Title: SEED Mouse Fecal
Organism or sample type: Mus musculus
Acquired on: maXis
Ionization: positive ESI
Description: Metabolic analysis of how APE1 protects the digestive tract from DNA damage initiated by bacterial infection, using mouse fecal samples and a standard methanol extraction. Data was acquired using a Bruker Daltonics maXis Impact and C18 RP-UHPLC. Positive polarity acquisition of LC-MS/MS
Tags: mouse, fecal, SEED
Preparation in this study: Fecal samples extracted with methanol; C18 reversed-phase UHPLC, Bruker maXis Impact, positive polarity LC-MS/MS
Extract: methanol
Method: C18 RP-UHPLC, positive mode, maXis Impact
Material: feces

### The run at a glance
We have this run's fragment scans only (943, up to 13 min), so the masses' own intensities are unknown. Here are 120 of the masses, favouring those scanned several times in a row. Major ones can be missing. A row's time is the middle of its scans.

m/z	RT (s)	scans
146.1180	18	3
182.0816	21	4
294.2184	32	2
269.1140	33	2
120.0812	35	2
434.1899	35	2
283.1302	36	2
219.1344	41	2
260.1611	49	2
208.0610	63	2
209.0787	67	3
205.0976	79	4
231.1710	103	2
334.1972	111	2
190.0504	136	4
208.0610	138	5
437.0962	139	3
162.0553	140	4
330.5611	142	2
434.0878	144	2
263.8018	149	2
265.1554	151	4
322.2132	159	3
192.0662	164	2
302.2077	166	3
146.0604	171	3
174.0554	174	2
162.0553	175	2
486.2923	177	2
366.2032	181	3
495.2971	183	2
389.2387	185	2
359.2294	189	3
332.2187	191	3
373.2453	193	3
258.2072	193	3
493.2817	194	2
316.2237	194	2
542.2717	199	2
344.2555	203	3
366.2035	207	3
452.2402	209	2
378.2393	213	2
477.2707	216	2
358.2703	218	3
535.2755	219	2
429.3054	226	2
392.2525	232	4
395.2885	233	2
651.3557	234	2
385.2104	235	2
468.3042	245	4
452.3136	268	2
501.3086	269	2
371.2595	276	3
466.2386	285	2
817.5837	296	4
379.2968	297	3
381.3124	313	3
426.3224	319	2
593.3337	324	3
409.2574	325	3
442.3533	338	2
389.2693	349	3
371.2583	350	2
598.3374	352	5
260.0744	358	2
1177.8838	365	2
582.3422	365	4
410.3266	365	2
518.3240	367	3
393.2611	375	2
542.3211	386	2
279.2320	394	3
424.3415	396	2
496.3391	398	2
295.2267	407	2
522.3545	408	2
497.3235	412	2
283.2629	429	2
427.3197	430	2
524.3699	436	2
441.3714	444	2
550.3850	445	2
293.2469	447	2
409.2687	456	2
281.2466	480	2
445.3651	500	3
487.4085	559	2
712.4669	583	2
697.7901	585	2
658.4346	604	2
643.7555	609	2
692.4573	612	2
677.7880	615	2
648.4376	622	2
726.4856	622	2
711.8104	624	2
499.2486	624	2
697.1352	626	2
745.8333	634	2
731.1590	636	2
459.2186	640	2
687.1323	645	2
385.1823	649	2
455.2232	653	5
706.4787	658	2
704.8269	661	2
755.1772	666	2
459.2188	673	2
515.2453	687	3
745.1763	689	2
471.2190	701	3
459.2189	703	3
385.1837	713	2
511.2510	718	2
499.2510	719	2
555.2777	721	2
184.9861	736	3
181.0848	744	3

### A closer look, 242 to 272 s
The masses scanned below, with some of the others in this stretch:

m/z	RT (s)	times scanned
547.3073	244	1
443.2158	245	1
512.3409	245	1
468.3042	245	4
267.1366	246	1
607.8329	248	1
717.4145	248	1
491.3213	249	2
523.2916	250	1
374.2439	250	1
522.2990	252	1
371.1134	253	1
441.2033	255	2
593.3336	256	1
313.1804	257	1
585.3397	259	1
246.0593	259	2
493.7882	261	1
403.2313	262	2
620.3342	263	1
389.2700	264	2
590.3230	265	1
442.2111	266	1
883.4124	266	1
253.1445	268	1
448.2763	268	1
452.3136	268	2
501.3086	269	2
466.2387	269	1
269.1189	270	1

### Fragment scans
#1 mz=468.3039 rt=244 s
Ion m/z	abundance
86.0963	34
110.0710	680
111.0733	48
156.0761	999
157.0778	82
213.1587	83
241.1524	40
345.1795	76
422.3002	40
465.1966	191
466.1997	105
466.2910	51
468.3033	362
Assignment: Peaks explained: 213.1587 C11H21N2O2+, 156.0761 C6H10N3O2+, 110.0710 C5H8N3+. Tentative composition C24H42N3O6+. Confidence 0.65.

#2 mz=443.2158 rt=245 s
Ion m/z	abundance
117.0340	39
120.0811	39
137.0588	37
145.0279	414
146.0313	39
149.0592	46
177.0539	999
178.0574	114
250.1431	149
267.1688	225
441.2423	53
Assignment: Fragment formulas: 250.1431 C14H20NO3+, 177.0539 C10H9O3+, 149.0592 C9H9O2+, 145.0279 C9H5O2+, 117.0340 C8H5O+. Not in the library, but it fragments like Diferuloyl putrescine (COc1cc(C=CC(=O)NCCCCNC(=O)C=Cc2ccc(O)c(OC)c2)ccc1O) offset by +2.0157 = +H2. So [M+H]+ of C24H30N2O6. Suggests two more hydrogens (a reduced form). The link is tentative.

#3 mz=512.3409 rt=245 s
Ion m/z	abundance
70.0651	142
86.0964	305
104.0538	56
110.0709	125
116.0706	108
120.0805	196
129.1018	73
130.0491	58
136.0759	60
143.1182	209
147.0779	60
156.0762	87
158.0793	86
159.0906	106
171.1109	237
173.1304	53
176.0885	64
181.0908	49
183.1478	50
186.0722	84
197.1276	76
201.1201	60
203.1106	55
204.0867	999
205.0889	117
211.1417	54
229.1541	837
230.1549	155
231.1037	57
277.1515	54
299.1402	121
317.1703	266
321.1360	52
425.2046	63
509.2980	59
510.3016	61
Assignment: Assigned ions: 317.1703 C14H25N2O6+, 229.1541 C11H21N2O3+, 143.1182 C7H15N2O+, 86.0964 C5H12N+. Likely formula C25H45N5O6 ([M+H]+, ion C25H46N5O6+). Confidence 0.92. Likely class: Polypeptides.

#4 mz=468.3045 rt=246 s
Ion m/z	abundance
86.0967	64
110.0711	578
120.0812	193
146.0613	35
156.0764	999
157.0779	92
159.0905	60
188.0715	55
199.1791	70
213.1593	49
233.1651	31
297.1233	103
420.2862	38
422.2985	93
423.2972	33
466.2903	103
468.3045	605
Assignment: Tentative composition C24H42N3O6+. A better scan would help confirm this. Confidence 0.81.

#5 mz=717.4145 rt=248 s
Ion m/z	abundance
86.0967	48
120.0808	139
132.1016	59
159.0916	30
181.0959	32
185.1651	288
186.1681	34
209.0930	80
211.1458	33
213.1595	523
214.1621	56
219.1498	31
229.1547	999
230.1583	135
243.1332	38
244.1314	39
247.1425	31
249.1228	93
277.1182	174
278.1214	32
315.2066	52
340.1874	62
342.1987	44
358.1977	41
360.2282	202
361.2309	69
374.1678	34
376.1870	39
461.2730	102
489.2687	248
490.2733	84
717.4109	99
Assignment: Likely formula C36H56N6O9 ([M+H]+, ion C36H57N6O9+). A better scan would help confirm this. Confidence 0.86.

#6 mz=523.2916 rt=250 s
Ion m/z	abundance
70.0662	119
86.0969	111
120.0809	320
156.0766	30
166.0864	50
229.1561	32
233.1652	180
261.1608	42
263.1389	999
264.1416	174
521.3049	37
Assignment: Peaks explained: 263.1389 C14H19N2O3+, 233.1652 C14H21N2O+, 120.0809 C8H10N+, 70.0662 C4H8N+. Likely formula C29H38N4O5 ([M+H]+, ion C29H39N4O5+). Confidence 0.97.
Candidates for C29H38N4O5 [M+H]+, with the chance of each: CCC(C)C(NC(=O)C(N)Cc1ccccc1)C(=O)N1CCCC1C(=O)NC(Cc1ccccc1)C(=O)O (in silico) 0.10; CC(C)CC(NC(=O)C(N)Cc1ccccc1)C(=O)N1CCCC1C(=O)NC(Cc1ccccc1)C(=O)O (in silico) 0.09; not listed 0.81

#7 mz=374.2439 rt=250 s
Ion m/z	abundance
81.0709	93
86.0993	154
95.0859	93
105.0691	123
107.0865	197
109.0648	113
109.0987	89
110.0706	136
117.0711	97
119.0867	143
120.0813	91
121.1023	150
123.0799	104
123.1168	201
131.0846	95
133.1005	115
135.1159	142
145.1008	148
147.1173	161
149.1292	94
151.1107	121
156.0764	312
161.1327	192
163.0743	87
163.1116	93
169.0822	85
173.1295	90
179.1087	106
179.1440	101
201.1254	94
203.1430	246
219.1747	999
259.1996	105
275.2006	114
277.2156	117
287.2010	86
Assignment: Low-mass fragments fit 147.1173 C11H15+, 121.1023 C9H13+, 119.0867 C9H11+, 117.0711 C9H9+, 107.0865 C8H11+. Tentative formulas, best first: C21H32N3O3+ 0.21. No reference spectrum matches.

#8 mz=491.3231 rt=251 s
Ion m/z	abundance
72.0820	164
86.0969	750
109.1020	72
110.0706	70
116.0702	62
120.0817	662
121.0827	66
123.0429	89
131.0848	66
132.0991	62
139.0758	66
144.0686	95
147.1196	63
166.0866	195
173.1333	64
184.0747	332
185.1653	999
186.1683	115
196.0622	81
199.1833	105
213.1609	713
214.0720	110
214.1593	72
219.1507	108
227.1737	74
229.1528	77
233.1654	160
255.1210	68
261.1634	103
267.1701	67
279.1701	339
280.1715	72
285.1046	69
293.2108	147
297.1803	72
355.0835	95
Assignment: Low-mass fragments fit 173.1333 C13H17+, 120.0817 C8H10N+, 109.1020 C8H13+, 86.0969 C5H12N+, 72.0820 C4H10N+. Possible markers: 120.0817 (phenylalanine immonium). Formula: undetermined. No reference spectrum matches.

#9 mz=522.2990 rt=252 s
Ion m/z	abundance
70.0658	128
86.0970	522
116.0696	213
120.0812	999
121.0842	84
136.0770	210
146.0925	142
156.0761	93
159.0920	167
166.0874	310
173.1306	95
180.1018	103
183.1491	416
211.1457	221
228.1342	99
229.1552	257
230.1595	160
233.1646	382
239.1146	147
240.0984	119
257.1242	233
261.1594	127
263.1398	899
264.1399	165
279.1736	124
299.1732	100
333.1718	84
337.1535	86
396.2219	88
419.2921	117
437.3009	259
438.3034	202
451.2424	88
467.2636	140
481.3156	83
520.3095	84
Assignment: Low-mass fragments fit 120.0812 C8H10N+, 116.0696 C5H10NO2+, 86.0970 C5H12N+, 70.0658 C4H8N+. Possible markers: 120.0812 (phenylalanine immonium), 86.0970 (leucine or isoleucine immonium). Formula: undetermined. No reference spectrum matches.

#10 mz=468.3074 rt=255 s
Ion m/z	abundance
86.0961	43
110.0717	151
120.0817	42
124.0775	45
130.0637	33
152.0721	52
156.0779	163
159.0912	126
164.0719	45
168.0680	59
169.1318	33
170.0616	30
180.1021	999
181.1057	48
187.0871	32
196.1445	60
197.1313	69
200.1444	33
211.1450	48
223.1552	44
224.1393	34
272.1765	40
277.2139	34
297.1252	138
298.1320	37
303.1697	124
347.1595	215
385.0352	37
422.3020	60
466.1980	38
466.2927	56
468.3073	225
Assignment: Tentative composition C24H42N3O6+. A better scan would help confirm this. Confidence 0.76.

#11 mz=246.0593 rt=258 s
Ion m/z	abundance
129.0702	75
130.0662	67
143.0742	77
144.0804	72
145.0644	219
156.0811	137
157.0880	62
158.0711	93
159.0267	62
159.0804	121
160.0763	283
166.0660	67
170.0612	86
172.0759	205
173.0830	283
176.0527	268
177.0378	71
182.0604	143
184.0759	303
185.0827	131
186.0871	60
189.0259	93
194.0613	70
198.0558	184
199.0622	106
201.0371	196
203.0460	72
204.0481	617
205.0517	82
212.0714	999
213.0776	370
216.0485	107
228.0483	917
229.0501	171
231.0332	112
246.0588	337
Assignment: Mass differences fit H2O to 228.0483, H2S to 212.0714, C2H2O to 204.0481, CH3NO to 201.0371. Tentative formulas, best first: C13H12NO2S+ 0.84. If C13H12NO2S+: fragment formulas: 228.0483 C13H10NOS+, 212.0714 C13H10NO2+, 204.0481 C11H10NOS+, 184.0759 C12H10NO+. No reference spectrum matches.

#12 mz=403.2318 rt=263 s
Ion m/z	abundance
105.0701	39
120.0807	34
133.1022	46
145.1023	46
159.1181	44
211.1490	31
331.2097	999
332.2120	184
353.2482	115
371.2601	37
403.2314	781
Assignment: Likely formula C18H36O8 ([M+Na]+, ion C18H36NaO8+). Confidence 0.79.

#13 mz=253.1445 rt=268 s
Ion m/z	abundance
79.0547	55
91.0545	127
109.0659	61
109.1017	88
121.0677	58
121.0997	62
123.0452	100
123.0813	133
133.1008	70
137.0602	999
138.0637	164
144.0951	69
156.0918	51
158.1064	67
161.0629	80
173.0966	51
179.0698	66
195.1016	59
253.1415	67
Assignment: Peaks explained: 137.0602 C8H9O2+, 123.0813 C8H11O+, 91.0545 C7H7+. Tentative composition C14H21O4+. Confidence 0.56.

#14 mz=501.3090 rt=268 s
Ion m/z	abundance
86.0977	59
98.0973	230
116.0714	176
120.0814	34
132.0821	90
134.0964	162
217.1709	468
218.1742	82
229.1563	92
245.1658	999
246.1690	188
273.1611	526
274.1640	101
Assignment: Low-mass fragments fit 132.0821 C9H10N+, 116.0714 C5H10NO2+, 98.0973 C6H12N+, 86.0977 C5H12N+. Formula: undetermined. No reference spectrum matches.

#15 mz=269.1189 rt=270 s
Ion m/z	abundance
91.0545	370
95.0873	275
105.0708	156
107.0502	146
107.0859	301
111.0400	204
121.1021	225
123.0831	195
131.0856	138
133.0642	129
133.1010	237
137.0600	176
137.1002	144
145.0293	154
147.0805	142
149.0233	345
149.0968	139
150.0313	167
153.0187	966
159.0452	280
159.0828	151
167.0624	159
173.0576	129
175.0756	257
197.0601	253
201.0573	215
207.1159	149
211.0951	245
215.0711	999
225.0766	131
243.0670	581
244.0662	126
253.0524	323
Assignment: Mass differences fit C5H8 to 201.0573. Tentative composition C17H17O3+. A better scan would help confirm this. Confidence 0.87.

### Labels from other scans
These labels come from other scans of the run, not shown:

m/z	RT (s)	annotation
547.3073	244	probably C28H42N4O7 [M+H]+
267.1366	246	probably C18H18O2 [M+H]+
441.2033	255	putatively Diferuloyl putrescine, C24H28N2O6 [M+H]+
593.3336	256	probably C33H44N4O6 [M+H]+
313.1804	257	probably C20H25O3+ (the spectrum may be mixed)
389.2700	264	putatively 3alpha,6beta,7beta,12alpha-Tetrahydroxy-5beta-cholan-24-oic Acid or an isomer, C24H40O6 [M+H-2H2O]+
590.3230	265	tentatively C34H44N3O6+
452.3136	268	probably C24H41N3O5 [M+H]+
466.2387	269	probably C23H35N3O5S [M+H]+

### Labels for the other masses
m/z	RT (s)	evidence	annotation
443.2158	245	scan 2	probably C24H30N2O6 [M+H]+
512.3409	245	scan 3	probably C25H45N5O6 [M+H]+
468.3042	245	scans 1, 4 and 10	tentatively C24H42N3O6+
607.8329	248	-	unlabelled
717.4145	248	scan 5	probably C36H56N6O9 [M+H]+
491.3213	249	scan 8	unlabelled
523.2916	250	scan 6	probably C29H38N4O5 [M+H]+
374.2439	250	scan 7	unlabelled
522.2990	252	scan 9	unlabelled
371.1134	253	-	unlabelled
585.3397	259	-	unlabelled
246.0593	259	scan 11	unlabelled
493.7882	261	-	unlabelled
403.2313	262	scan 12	probably C18H36O8 [M+Na]+
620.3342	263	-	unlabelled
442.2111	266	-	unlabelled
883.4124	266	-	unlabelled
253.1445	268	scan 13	tentatively C14H21O4+
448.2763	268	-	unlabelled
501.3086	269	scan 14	unlabelled
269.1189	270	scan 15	tentatively C17H17O3+